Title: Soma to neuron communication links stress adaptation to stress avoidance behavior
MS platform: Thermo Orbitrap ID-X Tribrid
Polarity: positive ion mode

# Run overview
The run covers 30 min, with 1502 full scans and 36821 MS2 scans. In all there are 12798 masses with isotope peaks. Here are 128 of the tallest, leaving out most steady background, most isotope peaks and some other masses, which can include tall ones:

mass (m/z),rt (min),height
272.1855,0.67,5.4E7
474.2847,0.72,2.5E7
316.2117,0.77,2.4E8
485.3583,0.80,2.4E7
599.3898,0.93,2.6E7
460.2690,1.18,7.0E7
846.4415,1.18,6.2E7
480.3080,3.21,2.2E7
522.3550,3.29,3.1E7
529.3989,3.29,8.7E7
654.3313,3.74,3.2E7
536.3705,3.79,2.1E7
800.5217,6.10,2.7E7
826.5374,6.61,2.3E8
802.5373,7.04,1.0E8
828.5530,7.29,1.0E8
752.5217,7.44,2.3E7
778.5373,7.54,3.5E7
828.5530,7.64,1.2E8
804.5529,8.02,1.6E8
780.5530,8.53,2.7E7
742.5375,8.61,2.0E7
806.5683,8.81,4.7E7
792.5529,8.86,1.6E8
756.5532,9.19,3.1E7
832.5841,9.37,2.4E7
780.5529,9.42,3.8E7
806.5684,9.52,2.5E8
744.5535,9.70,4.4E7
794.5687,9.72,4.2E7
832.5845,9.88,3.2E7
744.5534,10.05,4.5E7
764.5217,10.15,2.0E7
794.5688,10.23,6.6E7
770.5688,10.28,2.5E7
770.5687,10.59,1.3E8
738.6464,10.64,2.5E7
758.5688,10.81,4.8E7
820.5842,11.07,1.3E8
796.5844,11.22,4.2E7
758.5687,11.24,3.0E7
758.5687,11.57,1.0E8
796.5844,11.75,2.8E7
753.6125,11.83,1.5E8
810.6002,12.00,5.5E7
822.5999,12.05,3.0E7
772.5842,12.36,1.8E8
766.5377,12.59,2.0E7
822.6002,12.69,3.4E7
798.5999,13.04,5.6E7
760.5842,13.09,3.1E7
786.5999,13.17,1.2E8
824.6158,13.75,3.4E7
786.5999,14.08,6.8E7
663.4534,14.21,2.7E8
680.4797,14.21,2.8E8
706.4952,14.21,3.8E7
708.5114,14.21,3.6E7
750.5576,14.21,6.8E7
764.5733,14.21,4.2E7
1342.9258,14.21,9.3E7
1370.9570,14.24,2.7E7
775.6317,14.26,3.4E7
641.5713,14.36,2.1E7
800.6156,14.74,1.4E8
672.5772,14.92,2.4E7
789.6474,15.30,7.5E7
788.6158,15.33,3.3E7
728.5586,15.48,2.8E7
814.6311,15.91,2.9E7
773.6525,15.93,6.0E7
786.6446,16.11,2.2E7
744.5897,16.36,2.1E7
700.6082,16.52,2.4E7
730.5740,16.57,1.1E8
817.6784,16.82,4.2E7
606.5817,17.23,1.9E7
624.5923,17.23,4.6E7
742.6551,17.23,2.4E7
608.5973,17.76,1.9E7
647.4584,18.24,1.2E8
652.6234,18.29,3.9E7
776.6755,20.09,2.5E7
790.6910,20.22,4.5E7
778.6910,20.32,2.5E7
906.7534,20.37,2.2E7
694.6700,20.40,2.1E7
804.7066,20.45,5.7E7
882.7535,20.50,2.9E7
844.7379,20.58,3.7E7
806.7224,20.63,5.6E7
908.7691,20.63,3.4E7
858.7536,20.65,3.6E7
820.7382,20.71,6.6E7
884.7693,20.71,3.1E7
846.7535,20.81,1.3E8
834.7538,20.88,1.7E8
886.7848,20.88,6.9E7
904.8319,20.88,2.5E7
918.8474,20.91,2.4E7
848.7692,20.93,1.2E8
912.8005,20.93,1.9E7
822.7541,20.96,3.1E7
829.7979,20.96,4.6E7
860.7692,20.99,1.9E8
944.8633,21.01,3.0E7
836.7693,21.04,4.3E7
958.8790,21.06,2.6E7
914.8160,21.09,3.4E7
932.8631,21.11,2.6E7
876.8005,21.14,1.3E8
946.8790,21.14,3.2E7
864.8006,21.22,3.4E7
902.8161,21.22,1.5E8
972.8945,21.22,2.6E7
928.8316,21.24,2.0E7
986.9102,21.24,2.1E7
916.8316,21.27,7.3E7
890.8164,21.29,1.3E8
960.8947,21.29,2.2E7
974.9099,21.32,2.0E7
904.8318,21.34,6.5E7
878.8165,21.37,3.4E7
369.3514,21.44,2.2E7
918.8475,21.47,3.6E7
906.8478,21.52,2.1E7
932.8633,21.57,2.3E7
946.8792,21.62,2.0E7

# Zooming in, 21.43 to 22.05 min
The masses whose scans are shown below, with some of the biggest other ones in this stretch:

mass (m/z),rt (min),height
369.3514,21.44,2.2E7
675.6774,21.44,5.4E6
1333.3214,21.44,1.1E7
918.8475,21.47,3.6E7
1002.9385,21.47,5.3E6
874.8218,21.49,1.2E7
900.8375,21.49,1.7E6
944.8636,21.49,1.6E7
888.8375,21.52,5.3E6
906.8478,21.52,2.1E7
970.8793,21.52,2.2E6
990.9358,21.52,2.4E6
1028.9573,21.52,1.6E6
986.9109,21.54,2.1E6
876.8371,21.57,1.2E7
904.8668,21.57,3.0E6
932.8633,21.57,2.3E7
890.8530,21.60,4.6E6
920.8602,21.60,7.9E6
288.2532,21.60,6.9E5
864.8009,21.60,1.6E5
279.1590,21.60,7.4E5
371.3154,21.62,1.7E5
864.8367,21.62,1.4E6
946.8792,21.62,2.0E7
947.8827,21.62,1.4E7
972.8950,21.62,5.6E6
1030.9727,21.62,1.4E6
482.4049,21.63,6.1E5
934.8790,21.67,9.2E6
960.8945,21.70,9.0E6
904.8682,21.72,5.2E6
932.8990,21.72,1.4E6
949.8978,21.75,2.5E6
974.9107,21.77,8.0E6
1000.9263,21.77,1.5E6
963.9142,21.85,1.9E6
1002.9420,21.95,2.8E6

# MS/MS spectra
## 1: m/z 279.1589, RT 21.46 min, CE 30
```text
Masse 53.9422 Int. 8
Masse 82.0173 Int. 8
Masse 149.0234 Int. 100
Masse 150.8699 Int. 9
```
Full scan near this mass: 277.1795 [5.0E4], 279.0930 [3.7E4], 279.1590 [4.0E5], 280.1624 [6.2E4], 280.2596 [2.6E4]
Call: The ion is C16H23O4+. Class: Benzene and substituted derivatives.
Fragment ions:
- 149.0234 C8H5O3+
Structure candidates for C16H22O4 [M+H]+, most likely first:
- Dibutyl phthalate, CCCCOC(=O)c1ccccc1C(=O)OCCCC 19%
- Diisobutyl phthalate, CC(C)COC(=O)c1ccccc1C(=O)OCC(C)C 4%
- Octyl hydrogen phthalate, CCCCCCCCOC(=O)c1ccccc1C(=O)O 4%
- not listed 73%

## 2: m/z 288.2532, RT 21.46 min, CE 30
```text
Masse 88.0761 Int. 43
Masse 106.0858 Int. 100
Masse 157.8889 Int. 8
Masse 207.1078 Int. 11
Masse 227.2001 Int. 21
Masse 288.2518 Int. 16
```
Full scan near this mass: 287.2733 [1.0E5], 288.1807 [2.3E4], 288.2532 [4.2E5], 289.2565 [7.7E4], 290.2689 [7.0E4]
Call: [M+H]+ of C16H33NO3: Lauryl diethanolamide, CCCCCCCCCCCC(=O)N(CCO)CCO, or an isomer much like it. Class: Fatty Acyls.
Fragment ions:
- 288.2518 C16H34NO3+ precursor
- 227.2001 C14H27O2+ (loss of C2H7NO)
- 106.0858 C4H12NO2+
- 88.0761 C4H10NO+
Structure candidates for C16H33NO3 [M+H]+, most likely first:
- Lauryl diethanolamide, CCCCCCCCCCCC(=O)N(CCO)CCO 16%
- not listed 84%

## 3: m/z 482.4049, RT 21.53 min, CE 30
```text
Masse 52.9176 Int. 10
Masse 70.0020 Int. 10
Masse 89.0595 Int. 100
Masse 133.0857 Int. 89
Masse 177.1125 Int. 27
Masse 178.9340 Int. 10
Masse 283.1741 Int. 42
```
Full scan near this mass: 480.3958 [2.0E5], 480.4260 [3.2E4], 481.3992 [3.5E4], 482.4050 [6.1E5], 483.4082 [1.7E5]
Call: C25H56NO7+; most likely C25H52O7 as [M+NH4]+. No structure assigned. Class: Organooxygen compounds.
Fragment ions:
- 283.1741 C12H27O7+
Structure candidates for C25H52O7 [M+NH4]+, most likely first:
- CCCCCCCCCCCCCOCCOCCOCCOCCOCCOCCO 28%
- CCCCCCCCCCCC(C)OCCOCCOCCOCCOCCOCCO (in silico) 6%
- not listed 66%

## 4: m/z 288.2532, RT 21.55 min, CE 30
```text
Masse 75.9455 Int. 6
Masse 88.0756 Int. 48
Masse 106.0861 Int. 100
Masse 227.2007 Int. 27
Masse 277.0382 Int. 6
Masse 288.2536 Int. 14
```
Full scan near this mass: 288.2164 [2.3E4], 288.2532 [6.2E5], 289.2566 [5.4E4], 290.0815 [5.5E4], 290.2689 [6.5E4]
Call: [M+H]+ of C16H33NO3: Lauryl diethanolamide, CCCCCCCCCCCC(=O)N(CCO)CCO, or an isomer much like it. Class: Fatty Acyls.
Fragment ions:
- 288.2536 C16H34NO3+ precursor
- 227.2007 C14H27O2+ (loss of C2H7NO)
- 106.0861 C4H12NO2+
- 88.0756 C4H10NO+
Structure candidates for C16H33NO3 [M+H]+, most likely first:
- Lauryl diethanolamide, CCCCCCCCCCCC(=O)N(CCO)CCO 16%
- not listed 84%

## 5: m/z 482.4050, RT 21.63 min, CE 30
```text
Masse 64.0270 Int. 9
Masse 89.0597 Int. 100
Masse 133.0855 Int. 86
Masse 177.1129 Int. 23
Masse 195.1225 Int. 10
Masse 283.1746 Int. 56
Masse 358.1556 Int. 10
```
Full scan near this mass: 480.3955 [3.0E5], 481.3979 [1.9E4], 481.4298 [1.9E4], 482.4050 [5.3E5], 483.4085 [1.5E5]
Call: C25H56NO7+; most likely C25H52O7 as [M+NH4]+. No structure assigned. Class: Organooxygen compounds.
Fragment ions:
- 283.1746 C12H27O7+
- 195.1225 C8H19O5+
Structure candidates for C25H52O7 [M+NH4]+, most likely first:
- CCCCCCCCCCCCCOCCOCCOCCOCCOCCOCCO 28%
- CCCCCCCCCCCC(C)OCCOCCOCCOCCOCCOCCO (in silico) 6%
- not listed 66%

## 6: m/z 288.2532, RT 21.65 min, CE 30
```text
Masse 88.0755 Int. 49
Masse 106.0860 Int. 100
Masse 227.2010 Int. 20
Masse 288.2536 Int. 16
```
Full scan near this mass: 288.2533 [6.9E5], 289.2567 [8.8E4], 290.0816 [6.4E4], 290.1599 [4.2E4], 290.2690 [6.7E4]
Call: [M+H]+ of C16H33NO3: Lauryl diethanolamide, CCCCCCCCCCCC(=O)N(CCO)CCO, or an isomer much like it. Class: Fatty Acyls.
Fragment ions:
- 288.2536 C16H34NO3+ precursor
- 227.2010 C14H27O2+ (loss of C2H7NO)
- 106.0860 C4H12NO2+
- 88.0755 C4H10NO+
Structure candidates for C16H33NO3 [M+H]+, most likely first:
- Lauryl diethanolamide, CCCCCCCCCCCC(=O)N(CCO)CCO 16%
- not listed 84%

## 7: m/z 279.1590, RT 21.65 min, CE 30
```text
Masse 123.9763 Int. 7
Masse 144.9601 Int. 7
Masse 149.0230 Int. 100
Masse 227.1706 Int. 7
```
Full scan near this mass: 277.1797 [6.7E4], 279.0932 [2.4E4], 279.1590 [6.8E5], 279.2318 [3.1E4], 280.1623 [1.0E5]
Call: The ion is C16H23O4+. Class: Benzene and substituted derivatives.
Fragment ions:
- 149.0230 C8H5O3+
Structure candidates for C16H22O4 [M+H]+, most likely first:
- Dibutyl phthalate, CCCCOC(=O)c1ccccc1C(=O)OCCCC 26%
- Octyl hydrogen phthalate, CCCCCCCCOC(=O)c1ccccc1C(=O)O 4%
- Diisobutyl phthalate, CC(C)COC(=O)c1ccccc1C(=O)OCC(C)C 4%
- not listed 66%

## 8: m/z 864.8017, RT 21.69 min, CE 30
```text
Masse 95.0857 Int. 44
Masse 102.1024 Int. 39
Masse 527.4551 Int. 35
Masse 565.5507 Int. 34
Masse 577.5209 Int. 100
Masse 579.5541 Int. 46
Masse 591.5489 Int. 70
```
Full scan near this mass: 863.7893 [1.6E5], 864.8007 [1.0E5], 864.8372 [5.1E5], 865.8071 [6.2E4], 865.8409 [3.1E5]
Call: Best ion formula, uncertain: C54H106NO6+. The spectrum may be mixed.

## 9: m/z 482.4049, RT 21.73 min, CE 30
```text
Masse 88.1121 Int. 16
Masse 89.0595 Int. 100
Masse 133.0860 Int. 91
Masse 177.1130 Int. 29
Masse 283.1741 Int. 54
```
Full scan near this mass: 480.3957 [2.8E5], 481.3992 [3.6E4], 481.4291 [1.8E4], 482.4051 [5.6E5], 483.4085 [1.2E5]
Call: C25H56NO7+; most likely C25H52O7 as [M+NH4]+. No structure assigned. Class: Organooxygen compounds.
Fragment ions:
- 283.1741 C12H27O7+
Structure candidates for C25H52O7 [M+NH4]+, most likely first:
- CCCCCCCCCCCCCOCCOCCOCCOCCOCCOCCO 28%
- CCCCCCCCCCCC(C)OCCOCCOCCOCCOCCOCCO (in silico) 6%
- not listed 66%

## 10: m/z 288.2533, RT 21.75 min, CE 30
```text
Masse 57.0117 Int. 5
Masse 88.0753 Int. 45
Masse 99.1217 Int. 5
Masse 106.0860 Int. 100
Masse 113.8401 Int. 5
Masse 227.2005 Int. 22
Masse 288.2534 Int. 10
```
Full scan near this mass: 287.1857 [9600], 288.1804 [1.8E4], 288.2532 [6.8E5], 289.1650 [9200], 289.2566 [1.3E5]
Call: [M+H]+ of C16H33NO3: Lauryl diethanolamide, CCCCCCCCCCCC(=O)N(CCO)CCO, or an isomer much like it. Class: Fatty Acyls.
Fragment ions:
- 288.2534 C16H34NO3+ precursor
- 227.2005 C14H27O2+ (loss of C2H7NO)
- 106.0860 C4H12NO2+
- 88.0753 C4H10NO+
Structure candidates for C16H33NO3 [M+H]+, most likely first:
- Lauryl diethanolamide, CCCCCCCCCCCC(=O)N(CCO)CCO 16%
- not listed 84%

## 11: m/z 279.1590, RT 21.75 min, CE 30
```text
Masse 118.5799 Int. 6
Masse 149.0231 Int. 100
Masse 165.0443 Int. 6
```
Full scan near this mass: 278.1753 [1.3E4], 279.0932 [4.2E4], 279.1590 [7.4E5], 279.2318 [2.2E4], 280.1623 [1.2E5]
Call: The ion is C16H23O4+. Class: Benzene and substituted derivatives. This scan alone may not settle the call.
Fragment ions:
- 149.0231 C8H5O3+
Structure candidates for C16H22O4 [M+H]+, most likely first:
- Dibutyl phthalate, CCCCOC(=O)c1ccccc1C(=O)OCCCC 23%
- Diisobutyl phthalate, CC(C)COC(=O)c1ccccc1C(=O)OCC(C)C 5%
- Octyl hydrogen phthalate, CCCCCCCCOC(=O)c1ccccc1C(=O)O 4%
- not listed 68%

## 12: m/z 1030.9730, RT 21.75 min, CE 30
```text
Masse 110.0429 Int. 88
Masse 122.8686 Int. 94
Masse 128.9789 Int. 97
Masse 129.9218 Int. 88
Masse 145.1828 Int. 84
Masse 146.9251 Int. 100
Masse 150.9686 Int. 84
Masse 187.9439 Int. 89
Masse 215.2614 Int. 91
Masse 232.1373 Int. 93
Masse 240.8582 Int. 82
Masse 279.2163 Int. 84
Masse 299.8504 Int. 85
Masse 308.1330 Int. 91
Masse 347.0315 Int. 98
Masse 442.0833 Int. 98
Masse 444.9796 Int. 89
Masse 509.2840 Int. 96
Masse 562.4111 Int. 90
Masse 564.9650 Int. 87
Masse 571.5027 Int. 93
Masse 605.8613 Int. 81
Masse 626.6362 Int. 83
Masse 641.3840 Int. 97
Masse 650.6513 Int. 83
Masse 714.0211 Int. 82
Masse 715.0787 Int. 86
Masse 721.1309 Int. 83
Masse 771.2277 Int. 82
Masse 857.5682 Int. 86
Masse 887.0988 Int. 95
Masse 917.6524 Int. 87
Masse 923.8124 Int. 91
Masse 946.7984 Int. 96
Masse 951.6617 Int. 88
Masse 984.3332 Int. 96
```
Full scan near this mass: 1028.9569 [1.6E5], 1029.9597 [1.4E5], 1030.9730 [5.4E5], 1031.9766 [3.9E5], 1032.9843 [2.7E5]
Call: Best ion formula, uncertain: C66H128NO6+. Much of the strong signal is not assigned to this ion.

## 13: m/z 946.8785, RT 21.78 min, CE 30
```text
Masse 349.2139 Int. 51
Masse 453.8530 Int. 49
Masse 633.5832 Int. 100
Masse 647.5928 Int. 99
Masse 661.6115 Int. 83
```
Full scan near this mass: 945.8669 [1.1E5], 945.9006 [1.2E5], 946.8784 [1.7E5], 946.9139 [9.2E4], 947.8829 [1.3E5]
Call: The ion is C60H116NO6+.

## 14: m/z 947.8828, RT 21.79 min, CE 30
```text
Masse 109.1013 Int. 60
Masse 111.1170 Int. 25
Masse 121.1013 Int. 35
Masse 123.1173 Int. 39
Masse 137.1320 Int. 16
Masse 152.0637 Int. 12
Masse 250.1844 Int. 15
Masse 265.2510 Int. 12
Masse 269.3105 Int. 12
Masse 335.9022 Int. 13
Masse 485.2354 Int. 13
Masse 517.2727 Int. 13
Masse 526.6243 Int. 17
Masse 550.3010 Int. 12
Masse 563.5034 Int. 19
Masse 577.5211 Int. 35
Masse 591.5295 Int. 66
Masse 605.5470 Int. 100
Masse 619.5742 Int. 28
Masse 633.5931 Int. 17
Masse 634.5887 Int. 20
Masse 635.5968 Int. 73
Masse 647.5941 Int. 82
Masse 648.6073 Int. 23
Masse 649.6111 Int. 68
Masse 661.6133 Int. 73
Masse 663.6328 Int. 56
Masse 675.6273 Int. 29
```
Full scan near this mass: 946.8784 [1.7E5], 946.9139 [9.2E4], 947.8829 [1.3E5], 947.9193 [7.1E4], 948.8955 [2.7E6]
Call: The ion is C60H116NO6+. Class: Glycerolipids. What was isolated is the M+1 isotope of that ion.

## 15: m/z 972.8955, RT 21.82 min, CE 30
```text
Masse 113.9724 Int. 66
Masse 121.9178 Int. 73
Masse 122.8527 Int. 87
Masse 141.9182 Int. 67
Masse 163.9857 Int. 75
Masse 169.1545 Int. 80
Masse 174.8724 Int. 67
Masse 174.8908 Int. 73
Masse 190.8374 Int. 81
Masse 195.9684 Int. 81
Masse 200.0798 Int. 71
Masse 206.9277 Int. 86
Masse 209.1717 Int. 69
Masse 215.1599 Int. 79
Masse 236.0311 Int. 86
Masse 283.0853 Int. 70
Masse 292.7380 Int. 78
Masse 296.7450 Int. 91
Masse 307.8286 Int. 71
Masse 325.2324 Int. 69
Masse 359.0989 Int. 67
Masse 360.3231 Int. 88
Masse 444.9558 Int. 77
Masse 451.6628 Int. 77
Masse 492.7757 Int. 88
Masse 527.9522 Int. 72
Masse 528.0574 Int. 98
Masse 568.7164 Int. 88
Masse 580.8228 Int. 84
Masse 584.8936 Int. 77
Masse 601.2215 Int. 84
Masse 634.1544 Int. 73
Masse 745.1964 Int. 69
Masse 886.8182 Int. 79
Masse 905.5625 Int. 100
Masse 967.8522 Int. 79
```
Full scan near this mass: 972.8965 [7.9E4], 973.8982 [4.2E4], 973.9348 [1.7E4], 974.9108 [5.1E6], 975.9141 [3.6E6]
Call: Best ion formula, uncertain: C62H118NO6+. Much of the strong signal is not assigned to this ion.

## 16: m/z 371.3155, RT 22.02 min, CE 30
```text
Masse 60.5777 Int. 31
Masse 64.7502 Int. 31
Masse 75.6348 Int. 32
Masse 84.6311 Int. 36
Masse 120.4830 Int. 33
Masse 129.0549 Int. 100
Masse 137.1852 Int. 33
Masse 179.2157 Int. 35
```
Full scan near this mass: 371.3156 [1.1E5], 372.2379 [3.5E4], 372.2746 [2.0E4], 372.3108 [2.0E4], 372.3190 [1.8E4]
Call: The ion is C22H43O4+. This scan alone may not settle the call. Much of the strong signal is not assigned to this ion.

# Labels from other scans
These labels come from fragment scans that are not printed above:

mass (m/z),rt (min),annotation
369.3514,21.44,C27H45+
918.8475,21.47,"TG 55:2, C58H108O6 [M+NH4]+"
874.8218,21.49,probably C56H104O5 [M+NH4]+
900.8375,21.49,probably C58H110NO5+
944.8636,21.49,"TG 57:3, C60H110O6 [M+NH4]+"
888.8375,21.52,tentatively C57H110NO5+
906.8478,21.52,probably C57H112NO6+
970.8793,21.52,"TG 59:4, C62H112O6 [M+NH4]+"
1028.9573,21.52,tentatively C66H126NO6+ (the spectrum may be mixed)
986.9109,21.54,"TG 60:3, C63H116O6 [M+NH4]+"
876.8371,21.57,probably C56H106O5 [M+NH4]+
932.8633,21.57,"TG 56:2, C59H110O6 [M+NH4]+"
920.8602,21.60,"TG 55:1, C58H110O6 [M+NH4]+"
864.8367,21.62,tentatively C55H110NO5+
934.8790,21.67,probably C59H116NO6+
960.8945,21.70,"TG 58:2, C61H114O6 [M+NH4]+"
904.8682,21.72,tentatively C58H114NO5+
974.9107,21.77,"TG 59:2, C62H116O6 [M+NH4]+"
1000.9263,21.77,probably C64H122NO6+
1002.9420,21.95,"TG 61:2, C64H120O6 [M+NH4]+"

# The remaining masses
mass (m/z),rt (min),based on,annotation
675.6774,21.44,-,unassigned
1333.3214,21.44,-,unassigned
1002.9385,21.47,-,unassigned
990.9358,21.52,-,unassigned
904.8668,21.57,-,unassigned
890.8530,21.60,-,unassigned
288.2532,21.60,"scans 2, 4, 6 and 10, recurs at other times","Lauryl diethanolamide or an isomer, C16H33NO3 [M+H]+, usually a lab contaminant (perhaps background, or a peak's tail)"
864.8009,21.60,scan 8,tentatively C54H106NO6+ (the spectrum may be mixed)
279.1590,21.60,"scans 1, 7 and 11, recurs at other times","C16H23O4+ (perhaps background, or a peak's tail)"
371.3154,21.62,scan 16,probably C22H43O4+ (the spectrum may be mixed)
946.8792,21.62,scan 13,probably C60H116NO6+
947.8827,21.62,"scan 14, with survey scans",probably an isotope peak of 946.8792
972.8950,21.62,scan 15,tentatively C62H118NO6+ (the spectrum may be mixed)
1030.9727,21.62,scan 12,tentatively C66H128NO6+ (the spectrum may be mixed)
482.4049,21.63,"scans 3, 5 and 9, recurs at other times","probably C25H52O7 [M+NH4]+ (perhaps background, or a peak's tail)"
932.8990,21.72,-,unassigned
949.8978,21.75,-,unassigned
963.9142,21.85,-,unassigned